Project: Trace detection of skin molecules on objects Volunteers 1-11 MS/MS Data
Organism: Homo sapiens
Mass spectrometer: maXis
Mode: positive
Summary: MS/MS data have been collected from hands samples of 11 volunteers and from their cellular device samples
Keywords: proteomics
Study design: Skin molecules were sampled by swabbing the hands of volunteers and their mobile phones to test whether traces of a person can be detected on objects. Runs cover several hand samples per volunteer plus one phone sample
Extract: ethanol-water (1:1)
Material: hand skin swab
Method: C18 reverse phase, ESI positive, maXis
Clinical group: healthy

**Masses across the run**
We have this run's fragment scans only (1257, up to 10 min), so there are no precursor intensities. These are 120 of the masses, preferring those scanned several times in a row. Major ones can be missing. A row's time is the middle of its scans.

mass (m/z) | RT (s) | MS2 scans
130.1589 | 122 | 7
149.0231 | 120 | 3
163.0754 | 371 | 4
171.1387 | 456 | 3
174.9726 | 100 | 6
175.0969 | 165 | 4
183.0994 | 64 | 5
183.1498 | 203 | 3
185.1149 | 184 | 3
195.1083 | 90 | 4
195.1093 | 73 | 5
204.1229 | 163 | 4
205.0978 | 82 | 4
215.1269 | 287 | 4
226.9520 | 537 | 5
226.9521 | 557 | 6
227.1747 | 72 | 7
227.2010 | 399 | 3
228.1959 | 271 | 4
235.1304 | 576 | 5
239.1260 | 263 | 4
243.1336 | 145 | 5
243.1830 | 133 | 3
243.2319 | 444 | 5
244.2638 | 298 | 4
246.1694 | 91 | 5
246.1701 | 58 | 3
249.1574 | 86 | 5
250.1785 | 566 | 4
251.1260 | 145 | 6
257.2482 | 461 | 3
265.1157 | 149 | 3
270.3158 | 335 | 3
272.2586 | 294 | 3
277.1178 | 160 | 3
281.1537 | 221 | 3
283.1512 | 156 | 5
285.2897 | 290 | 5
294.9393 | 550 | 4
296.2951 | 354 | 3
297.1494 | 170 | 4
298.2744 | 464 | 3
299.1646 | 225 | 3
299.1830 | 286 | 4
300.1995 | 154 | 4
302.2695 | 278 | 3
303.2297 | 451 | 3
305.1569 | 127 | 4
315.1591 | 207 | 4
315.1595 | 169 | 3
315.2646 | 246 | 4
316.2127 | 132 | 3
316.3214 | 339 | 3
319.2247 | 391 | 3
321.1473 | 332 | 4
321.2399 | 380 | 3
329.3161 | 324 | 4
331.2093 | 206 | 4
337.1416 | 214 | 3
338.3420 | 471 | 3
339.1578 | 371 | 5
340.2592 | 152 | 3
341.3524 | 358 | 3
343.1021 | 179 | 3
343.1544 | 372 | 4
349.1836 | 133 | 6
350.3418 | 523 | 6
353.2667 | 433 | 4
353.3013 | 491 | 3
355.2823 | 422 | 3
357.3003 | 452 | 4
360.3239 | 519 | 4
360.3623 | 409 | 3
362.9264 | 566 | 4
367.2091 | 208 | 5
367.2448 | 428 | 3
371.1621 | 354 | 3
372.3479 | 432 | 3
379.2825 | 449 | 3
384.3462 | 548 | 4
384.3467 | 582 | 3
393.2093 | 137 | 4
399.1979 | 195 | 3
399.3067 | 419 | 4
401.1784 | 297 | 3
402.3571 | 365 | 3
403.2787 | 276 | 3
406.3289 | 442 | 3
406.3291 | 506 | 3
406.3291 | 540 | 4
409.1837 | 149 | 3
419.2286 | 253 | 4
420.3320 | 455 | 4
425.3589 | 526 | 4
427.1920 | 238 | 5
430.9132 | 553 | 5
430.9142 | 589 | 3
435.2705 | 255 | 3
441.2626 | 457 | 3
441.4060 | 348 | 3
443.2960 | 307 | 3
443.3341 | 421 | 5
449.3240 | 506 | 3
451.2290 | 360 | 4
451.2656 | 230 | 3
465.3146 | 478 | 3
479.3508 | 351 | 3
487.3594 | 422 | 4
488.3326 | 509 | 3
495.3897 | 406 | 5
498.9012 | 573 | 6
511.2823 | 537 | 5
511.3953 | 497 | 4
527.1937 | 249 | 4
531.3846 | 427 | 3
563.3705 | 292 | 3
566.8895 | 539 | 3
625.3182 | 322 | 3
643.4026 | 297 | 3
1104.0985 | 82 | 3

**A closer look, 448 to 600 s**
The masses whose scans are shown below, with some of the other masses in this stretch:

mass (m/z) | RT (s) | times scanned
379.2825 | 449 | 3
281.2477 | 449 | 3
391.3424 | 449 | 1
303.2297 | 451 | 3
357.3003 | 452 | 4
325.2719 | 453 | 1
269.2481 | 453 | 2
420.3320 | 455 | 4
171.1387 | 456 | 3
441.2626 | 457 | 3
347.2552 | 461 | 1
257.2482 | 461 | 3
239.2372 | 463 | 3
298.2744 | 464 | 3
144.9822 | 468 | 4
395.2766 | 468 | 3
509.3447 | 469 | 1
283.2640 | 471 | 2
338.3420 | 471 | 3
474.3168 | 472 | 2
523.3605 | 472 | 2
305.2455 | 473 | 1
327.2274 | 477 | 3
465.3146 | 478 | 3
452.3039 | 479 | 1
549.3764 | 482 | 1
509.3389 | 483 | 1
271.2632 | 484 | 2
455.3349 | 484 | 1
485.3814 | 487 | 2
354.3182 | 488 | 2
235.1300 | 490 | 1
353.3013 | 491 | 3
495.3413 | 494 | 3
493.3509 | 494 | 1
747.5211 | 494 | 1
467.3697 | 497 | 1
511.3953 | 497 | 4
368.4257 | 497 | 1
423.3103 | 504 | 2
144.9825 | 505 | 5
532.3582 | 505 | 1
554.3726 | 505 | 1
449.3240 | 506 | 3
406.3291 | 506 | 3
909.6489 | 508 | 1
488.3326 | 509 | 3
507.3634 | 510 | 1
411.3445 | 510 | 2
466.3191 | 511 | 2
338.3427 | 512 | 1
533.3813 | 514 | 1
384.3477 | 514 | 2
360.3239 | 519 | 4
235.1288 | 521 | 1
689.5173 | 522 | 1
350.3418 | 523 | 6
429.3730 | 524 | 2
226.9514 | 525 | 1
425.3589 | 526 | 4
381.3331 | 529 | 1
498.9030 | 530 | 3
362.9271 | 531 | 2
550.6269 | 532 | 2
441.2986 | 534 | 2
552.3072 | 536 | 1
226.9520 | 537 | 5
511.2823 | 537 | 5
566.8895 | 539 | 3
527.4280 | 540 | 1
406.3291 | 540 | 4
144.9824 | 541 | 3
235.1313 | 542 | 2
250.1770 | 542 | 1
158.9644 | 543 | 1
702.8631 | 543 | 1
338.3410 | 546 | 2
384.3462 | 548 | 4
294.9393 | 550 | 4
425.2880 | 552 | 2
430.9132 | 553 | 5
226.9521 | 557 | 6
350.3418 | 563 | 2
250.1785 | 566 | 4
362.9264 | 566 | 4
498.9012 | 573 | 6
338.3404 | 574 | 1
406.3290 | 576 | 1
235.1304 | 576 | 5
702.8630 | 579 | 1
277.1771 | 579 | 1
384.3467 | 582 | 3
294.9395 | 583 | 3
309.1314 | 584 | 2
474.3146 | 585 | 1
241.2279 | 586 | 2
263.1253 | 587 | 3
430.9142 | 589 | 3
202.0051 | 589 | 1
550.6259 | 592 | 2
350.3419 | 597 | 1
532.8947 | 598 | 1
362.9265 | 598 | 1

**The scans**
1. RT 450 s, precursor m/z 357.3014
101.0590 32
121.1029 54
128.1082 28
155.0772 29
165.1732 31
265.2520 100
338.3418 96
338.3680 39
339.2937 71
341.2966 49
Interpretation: Best ion formula, uncertain: C21H41O4+. Some main peaks are unassigned, so the spectrum may be mixed.

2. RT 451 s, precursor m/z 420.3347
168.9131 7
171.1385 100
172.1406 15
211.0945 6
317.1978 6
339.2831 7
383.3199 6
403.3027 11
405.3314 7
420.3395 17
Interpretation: [M+NH4]+ of C22H42O6; a weak lead is Triethylene glycol bis(2-ethylhexanoate), CCCCC(CC)C(=O)OCCOCCOCCOC(=O)C(CC)CCCC or something close to it. Estimated probability 0.58.
Possible structures for C22H42O6 [M+NH4]+ (probability): Triethylene glycol bis(2-ethylhexanoate), CCCCC(CC)C(=O)OCCOCCOCCOC(=O)C(CC)CCCC 0.45 | 2-[2-(2-octanoyloxyethoxy)ethoxy]ethyl octanoate, CCCCCCCC(=O)OCCOCCOCCOC(=O)CCCCCCC 0.22 | 2-[2-[2-(2-ethylhexanoyloxy)ethoxy]ethoxy]ethyl octanoate, CCCCCCCC(=O)OCCOCCOCCOC(=O)C(CC)CCCC 0.04 | none of these 0.29
Assigned peaks: m/z 171.1385 C10H19O2+ | m/z 403.3027 C22H43O6+

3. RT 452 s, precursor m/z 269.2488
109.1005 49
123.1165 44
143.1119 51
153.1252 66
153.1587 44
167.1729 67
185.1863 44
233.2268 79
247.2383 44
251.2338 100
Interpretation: Best ion formula, uncertain: C17H33O2+. Some main peaks are unassigned, so the spectrum may be mixed.

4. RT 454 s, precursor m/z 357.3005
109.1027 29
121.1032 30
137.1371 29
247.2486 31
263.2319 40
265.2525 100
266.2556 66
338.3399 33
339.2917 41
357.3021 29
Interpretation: No formula scored well. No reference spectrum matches.

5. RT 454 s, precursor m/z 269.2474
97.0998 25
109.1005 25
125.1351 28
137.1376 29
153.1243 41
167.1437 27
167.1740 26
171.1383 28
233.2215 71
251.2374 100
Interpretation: Low-mass fragments fit 167.1437 C11H19O+, 109.1005 C8H13+. No formula scored well. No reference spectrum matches.

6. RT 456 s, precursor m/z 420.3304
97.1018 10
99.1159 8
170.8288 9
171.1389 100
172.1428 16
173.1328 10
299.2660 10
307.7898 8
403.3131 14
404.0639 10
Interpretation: Low-mass fragments fit 173.1328 C13H17+, 171.1389 C10H19O2+, 99.1159 C7H15+, 97.1018 C7H13+. No formula scored well. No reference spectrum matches.

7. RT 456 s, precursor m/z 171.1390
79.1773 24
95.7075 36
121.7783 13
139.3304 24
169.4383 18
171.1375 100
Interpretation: Best ion formula, uncertain: C10H19O2+. Possibly formed in the source.

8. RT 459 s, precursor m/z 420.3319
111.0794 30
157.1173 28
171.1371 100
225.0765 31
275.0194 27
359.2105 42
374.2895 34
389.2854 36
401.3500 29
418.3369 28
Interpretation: Precursor loses CH5N to 389.2854. No formula scored well. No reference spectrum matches.

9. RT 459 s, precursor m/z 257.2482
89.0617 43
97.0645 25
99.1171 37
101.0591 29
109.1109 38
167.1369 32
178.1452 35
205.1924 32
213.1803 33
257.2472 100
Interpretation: Best ion formula, uncertain: C16H33O2+. A better scan would help confirm this.

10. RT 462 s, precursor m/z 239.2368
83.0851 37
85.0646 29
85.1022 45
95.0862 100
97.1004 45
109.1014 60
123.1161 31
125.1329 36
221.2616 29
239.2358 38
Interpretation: Low-mass fragments fit 125.1329 C9H17+, 123.1161 C9H15+, 109.1014 C8H13+, 97.1004 C7H13+, 95.0862 C7H11+, 85.1022 C6H13+, 83.0851 C6H11+. No formula scored well. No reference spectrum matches.

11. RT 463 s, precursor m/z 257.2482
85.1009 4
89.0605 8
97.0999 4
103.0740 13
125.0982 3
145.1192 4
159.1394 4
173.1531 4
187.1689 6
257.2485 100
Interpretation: Best ion formula, uncertain: C16H33O2+.

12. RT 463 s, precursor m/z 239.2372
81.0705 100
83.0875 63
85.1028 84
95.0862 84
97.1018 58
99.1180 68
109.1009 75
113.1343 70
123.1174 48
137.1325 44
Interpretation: Ion formula C16H31O+; adduct and structure open. A better scan would help confirm this.

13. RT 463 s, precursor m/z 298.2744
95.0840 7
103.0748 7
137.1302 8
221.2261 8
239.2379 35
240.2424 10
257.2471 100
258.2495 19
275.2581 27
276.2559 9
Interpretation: Best ion formula, uncertain: C18H36NO2+. A better scan would help confirm this. Estimated probability 0.90.
Assigned peaks: m/z 103.0748 C5H11O2+ | m/z 221.2261 C16H29+ | m/z 239.2379 C16H31O+ | m/z 257.2471 C16H33O2+

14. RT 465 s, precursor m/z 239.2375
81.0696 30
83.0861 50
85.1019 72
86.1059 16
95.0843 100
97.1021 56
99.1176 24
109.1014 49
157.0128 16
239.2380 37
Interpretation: Ion formula C16H31O+; adduct and structure open. A better scan would help confirm this.

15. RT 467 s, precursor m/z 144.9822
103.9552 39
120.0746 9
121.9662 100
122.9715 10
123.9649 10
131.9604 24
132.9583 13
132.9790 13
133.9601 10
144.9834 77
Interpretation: Reads as inorganic or metal-containing ion. Estimated probability 0.80.

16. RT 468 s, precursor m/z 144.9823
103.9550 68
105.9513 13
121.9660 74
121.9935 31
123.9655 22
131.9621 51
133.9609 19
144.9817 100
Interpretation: Reads as inorganic or metal-containing ion. Estimated probability 0.80.

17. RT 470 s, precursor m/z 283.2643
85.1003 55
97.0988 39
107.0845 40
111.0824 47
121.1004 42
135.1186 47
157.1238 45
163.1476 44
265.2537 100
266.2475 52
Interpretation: Ion formula C18H35O2+; adduct and structure open. Some main peaks are unassigned, so the spectrum may be mixed.

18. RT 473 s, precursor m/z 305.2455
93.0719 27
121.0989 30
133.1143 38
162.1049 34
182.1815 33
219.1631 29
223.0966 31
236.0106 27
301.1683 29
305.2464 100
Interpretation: Best ion formula, uncertain: C18H34NaO2+. This ion alone may not settle the call. Some main peaks are unassigned, so the spectrum may be mixed.

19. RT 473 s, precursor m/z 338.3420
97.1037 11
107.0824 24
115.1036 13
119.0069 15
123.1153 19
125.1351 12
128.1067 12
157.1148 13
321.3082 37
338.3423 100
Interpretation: Best ion formula, uncertain: C22H44NO+. A better scan would help confirm this.

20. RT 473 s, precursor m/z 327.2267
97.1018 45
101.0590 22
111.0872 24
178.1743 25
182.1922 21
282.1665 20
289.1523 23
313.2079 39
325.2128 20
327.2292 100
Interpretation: Precursor loses C2H7N to 282.1665. Low-mass fragments fit 97.1018 C7H13+. No formula scored well. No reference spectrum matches.

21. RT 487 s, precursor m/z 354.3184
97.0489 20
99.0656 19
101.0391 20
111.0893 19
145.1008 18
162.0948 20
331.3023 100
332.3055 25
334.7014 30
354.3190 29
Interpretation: Low-mass fragments fit 145.1008 C11H13+, 101.0391 C8H5+, 99.0656 C3H7N4+. No formula scored well. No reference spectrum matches.

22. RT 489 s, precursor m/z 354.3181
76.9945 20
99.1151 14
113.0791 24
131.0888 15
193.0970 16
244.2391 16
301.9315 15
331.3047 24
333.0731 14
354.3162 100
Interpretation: No formula scored well. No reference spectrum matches.

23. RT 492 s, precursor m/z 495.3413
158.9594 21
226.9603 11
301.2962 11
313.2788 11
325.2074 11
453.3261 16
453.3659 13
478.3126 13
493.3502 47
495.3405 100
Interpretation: Precursor loses NH3 to 478.3126, C2H2O to 453.3261. No formula scored well. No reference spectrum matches.

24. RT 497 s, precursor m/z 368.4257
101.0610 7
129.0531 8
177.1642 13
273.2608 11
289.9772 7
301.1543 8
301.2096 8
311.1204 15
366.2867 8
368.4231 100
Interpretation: Best ion formula, uncertain: C25H54N+. A better scan would help confirm this.

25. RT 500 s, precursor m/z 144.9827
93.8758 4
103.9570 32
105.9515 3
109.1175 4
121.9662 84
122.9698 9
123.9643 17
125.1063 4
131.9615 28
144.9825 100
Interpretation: Reads as inorganic or metal-containing ion. Estimated probability 0.80.

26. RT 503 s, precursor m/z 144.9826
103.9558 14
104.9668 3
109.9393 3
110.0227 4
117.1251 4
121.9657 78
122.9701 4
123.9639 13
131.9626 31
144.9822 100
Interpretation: Reads as inorganic or metal-containing ion. Estimated probability 0.80.

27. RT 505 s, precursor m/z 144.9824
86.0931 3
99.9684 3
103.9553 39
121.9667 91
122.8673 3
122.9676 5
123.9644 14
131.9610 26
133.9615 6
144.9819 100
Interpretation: Reads as inorganic or metal-containing ion. Estimated probability 0.80.

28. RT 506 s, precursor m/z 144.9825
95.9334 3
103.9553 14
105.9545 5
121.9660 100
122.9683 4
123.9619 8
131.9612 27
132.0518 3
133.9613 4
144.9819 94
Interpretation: Reads as inorganic or metal-containing ion. Estimated probability 0.80.

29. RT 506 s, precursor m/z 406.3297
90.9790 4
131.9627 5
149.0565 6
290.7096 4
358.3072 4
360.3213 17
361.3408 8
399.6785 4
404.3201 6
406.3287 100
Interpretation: Best ion formula, uncertain: C23H45NNaO3+. This ion alone may not settle the call.

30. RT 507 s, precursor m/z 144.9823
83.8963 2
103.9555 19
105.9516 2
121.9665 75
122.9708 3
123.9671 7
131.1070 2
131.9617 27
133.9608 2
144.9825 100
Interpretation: Reads as inorganic or metal-containing ion. Estimated probability 0.80.

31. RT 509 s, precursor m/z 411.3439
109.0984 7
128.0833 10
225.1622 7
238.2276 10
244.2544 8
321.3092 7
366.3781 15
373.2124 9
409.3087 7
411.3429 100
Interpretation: No formula scored well. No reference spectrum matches.

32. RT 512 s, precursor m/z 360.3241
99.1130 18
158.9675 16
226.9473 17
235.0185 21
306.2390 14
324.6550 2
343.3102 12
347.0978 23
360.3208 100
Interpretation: Best ion formula, uncertain: C22H43NNaO+. This ion alone may not settle the call.

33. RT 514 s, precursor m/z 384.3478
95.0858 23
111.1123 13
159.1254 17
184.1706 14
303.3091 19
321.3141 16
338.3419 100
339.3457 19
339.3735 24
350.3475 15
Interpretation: Ion formula C23H46NO3+; adduct and structure open. A better scan would help confirm this.

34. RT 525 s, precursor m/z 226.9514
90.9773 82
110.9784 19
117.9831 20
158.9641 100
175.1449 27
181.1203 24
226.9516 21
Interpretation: Reads as salt cluster ion. A better scan would help confirm this. Estimated probability 0.90.

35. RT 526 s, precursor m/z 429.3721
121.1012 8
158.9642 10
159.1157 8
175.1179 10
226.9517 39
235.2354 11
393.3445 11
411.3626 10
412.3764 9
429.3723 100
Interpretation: Low-mass fragments fit 121.1012 C9H13+. No formula scored well. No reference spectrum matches.

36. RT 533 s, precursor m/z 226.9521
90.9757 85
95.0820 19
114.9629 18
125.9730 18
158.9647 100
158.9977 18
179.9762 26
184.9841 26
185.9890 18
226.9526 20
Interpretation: Reads as salt cluster ion. Estimated probability 0.80.

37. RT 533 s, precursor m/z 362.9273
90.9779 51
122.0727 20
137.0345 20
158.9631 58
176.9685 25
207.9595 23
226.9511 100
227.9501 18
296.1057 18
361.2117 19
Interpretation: Reads as salt cluster ion. A better scan would help confirm this. Estimated probability 0.70.

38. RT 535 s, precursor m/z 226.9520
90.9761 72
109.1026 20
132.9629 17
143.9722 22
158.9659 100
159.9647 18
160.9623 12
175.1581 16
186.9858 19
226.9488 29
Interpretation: Reads as salt cluster ion. Estimated probability 0.80.

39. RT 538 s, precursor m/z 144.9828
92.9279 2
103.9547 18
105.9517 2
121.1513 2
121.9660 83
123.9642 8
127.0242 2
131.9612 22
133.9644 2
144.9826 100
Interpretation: Reads as inorganic or metal-containing ion. Estimated probability 0.80.

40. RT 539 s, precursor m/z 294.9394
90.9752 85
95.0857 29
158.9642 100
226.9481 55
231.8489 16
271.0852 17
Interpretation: Reads as salt cluster ion. Estimated probability 0.80.

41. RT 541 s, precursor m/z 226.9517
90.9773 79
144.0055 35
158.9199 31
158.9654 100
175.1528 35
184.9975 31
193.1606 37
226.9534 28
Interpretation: Reads as salt cluster ion. Estimated probability 0.80.

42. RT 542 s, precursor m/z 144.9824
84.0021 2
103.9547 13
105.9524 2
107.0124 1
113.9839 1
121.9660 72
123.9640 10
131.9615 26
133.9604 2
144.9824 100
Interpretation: Reads as inorganic or metal-containing ion. Estimated probability 0.80.

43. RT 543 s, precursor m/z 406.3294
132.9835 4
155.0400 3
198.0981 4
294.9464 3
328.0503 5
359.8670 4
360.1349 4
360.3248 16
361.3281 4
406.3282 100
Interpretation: Best ion formula, uncertain: C23H45NNaO3+. This ion alone may not settle the call.

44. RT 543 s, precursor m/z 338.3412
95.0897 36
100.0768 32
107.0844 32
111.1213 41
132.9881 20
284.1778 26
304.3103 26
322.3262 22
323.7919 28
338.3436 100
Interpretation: Low-mass fragments fit 100.0768 C5H10NO+. No formula scored well. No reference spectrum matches.

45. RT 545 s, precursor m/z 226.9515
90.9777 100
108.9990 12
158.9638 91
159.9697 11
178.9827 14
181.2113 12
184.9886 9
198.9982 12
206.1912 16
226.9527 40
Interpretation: Reads as salt cluster ion. A better scan would help confirm this. Estimated probability 0.89.

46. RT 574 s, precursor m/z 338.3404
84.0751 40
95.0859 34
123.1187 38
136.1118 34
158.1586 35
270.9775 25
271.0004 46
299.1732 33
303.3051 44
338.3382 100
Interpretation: Low-mass fragments fit 136.1118 C9H14N+, 95.0859 C7H11+. No formula scored well. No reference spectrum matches.

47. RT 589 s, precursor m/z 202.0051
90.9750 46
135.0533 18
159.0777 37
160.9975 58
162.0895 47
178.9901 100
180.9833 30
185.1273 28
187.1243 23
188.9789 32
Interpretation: Reads as inorganic or metal-containing ion. A better scan would help confirm this. Estimated probability 0.74.

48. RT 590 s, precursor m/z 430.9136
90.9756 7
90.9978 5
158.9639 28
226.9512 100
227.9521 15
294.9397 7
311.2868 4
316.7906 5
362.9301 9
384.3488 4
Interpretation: Reads as salt cluster ion. Estimated probability 0.80.

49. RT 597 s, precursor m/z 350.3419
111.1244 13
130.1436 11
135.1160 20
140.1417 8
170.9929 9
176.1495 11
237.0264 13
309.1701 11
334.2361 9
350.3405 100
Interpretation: Best ion formula, uncertain: C23H44NO+. A better scan would help confirm this.

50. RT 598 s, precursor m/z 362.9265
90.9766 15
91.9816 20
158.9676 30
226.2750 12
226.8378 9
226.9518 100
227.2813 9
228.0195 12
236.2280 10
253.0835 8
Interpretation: Reads as salt cluster ion. A better scan would help confirm this. Estimated probability 0.61.

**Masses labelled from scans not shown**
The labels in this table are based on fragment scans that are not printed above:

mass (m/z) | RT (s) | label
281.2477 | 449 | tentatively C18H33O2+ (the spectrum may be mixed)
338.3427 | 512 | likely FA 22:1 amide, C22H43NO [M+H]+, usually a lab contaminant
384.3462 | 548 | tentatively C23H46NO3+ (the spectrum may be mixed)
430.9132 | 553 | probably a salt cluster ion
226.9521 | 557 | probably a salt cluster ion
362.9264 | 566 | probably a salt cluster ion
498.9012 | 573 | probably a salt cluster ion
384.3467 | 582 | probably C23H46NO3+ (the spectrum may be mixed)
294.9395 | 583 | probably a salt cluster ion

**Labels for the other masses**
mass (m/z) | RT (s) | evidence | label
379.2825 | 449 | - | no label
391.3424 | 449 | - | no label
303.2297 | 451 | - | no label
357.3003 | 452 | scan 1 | tentatively C21H41O4+ (the spectrum may be mixed)
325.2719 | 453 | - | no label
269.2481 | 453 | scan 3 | tentatively C17H33O2+ (the spectrum may be mixed)
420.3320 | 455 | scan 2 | tentatively Triethylene glycol bis(2-ethylhexanoate) or an isomer, C22H42O6 [M+NH4]+, usually a lab contaminant
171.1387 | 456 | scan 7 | tentatively C10H19O2+
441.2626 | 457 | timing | probably [M+K]+ of the molecule that gives 420.3320 (tentatively Triethylene glycol bis(2-ethylhexanoate) or an isomer), usually a lab contaminant
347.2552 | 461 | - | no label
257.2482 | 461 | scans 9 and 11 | tentatively C16H33O2+
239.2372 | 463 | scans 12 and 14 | probably C16H31O+
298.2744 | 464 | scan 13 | tentatively C18H36NO2+
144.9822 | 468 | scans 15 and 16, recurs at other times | probably an inorganic or metal-containing ion (perhaps background, or a peak's tail)
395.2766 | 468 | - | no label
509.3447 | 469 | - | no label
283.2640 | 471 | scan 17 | probably C18H35O2+ (the spectrum may be mixed)
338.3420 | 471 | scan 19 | tentatively C22H44NO+
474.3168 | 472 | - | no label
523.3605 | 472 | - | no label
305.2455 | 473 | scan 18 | tentatively C18H34NaO2+ (the spectrum may be mixed)
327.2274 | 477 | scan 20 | no label
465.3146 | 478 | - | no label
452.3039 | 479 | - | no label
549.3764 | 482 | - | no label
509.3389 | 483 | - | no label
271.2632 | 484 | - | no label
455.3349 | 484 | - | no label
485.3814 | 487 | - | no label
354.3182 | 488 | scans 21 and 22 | no label
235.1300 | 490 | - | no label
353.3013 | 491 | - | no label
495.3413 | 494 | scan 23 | no label
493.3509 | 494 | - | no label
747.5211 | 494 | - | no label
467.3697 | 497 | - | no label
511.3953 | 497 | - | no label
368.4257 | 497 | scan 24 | tentatively C25H54N+
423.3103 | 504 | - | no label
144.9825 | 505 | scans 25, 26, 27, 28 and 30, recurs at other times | probably an inorganic or metal-containing ion (perhaps background, or a peak's tail)
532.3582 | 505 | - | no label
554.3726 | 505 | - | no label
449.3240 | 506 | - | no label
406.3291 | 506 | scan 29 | tentatively C23H45NNaO3+
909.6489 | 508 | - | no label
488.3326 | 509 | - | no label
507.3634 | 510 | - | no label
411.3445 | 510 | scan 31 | no label
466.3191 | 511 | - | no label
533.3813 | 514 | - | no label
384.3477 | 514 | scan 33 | probably C23H46NO3+
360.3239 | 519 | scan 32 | tentatively C22H43NNaO+
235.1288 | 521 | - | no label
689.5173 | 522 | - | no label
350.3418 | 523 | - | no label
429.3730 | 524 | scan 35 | no label
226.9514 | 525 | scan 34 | probably a salt cluster ion
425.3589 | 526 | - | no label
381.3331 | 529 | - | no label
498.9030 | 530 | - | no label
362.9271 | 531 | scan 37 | probably a salt cluster ion
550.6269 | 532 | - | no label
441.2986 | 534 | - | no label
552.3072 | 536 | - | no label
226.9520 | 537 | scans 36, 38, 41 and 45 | probably a salt cluster ion
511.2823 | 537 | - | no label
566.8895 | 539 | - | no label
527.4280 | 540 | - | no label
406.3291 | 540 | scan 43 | tentatively C23H45NNaO3+
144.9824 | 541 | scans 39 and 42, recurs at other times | probably an inorganic or metal-containing ion (perhaps background, or a peak's tail)
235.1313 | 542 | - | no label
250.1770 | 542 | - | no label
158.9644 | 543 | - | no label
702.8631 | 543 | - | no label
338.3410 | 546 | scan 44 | no label
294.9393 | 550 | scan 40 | probably a salt cluster ion
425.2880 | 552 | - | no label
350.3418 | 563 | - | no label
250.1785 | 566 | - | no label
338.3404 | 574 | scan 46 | no label
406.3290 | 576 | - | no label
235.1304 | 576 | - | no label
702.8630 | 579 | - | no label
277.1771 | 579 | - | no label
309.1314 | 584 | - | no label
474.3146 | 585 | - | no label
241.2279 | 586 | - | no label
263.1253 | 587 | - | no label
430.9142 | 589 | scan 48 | probably a salt cluster ion
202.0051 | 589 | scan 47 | probably an inorganic or metal-containing ion
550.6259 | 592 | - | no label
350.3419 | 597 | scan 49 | tentatively C23H44NO+
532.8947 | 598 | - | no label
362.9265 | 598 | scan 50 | probably a salt cluster ion

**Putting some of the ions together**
- At 455 s, 2 masses probably come from one molecule, tentatively Triethylene glycol bis(2-ethylhexanoate) or an isomer (C22H42O6), usually a lab contaminant: 420.3320 [M+NH4]+ and 441.2626 [M+K]+.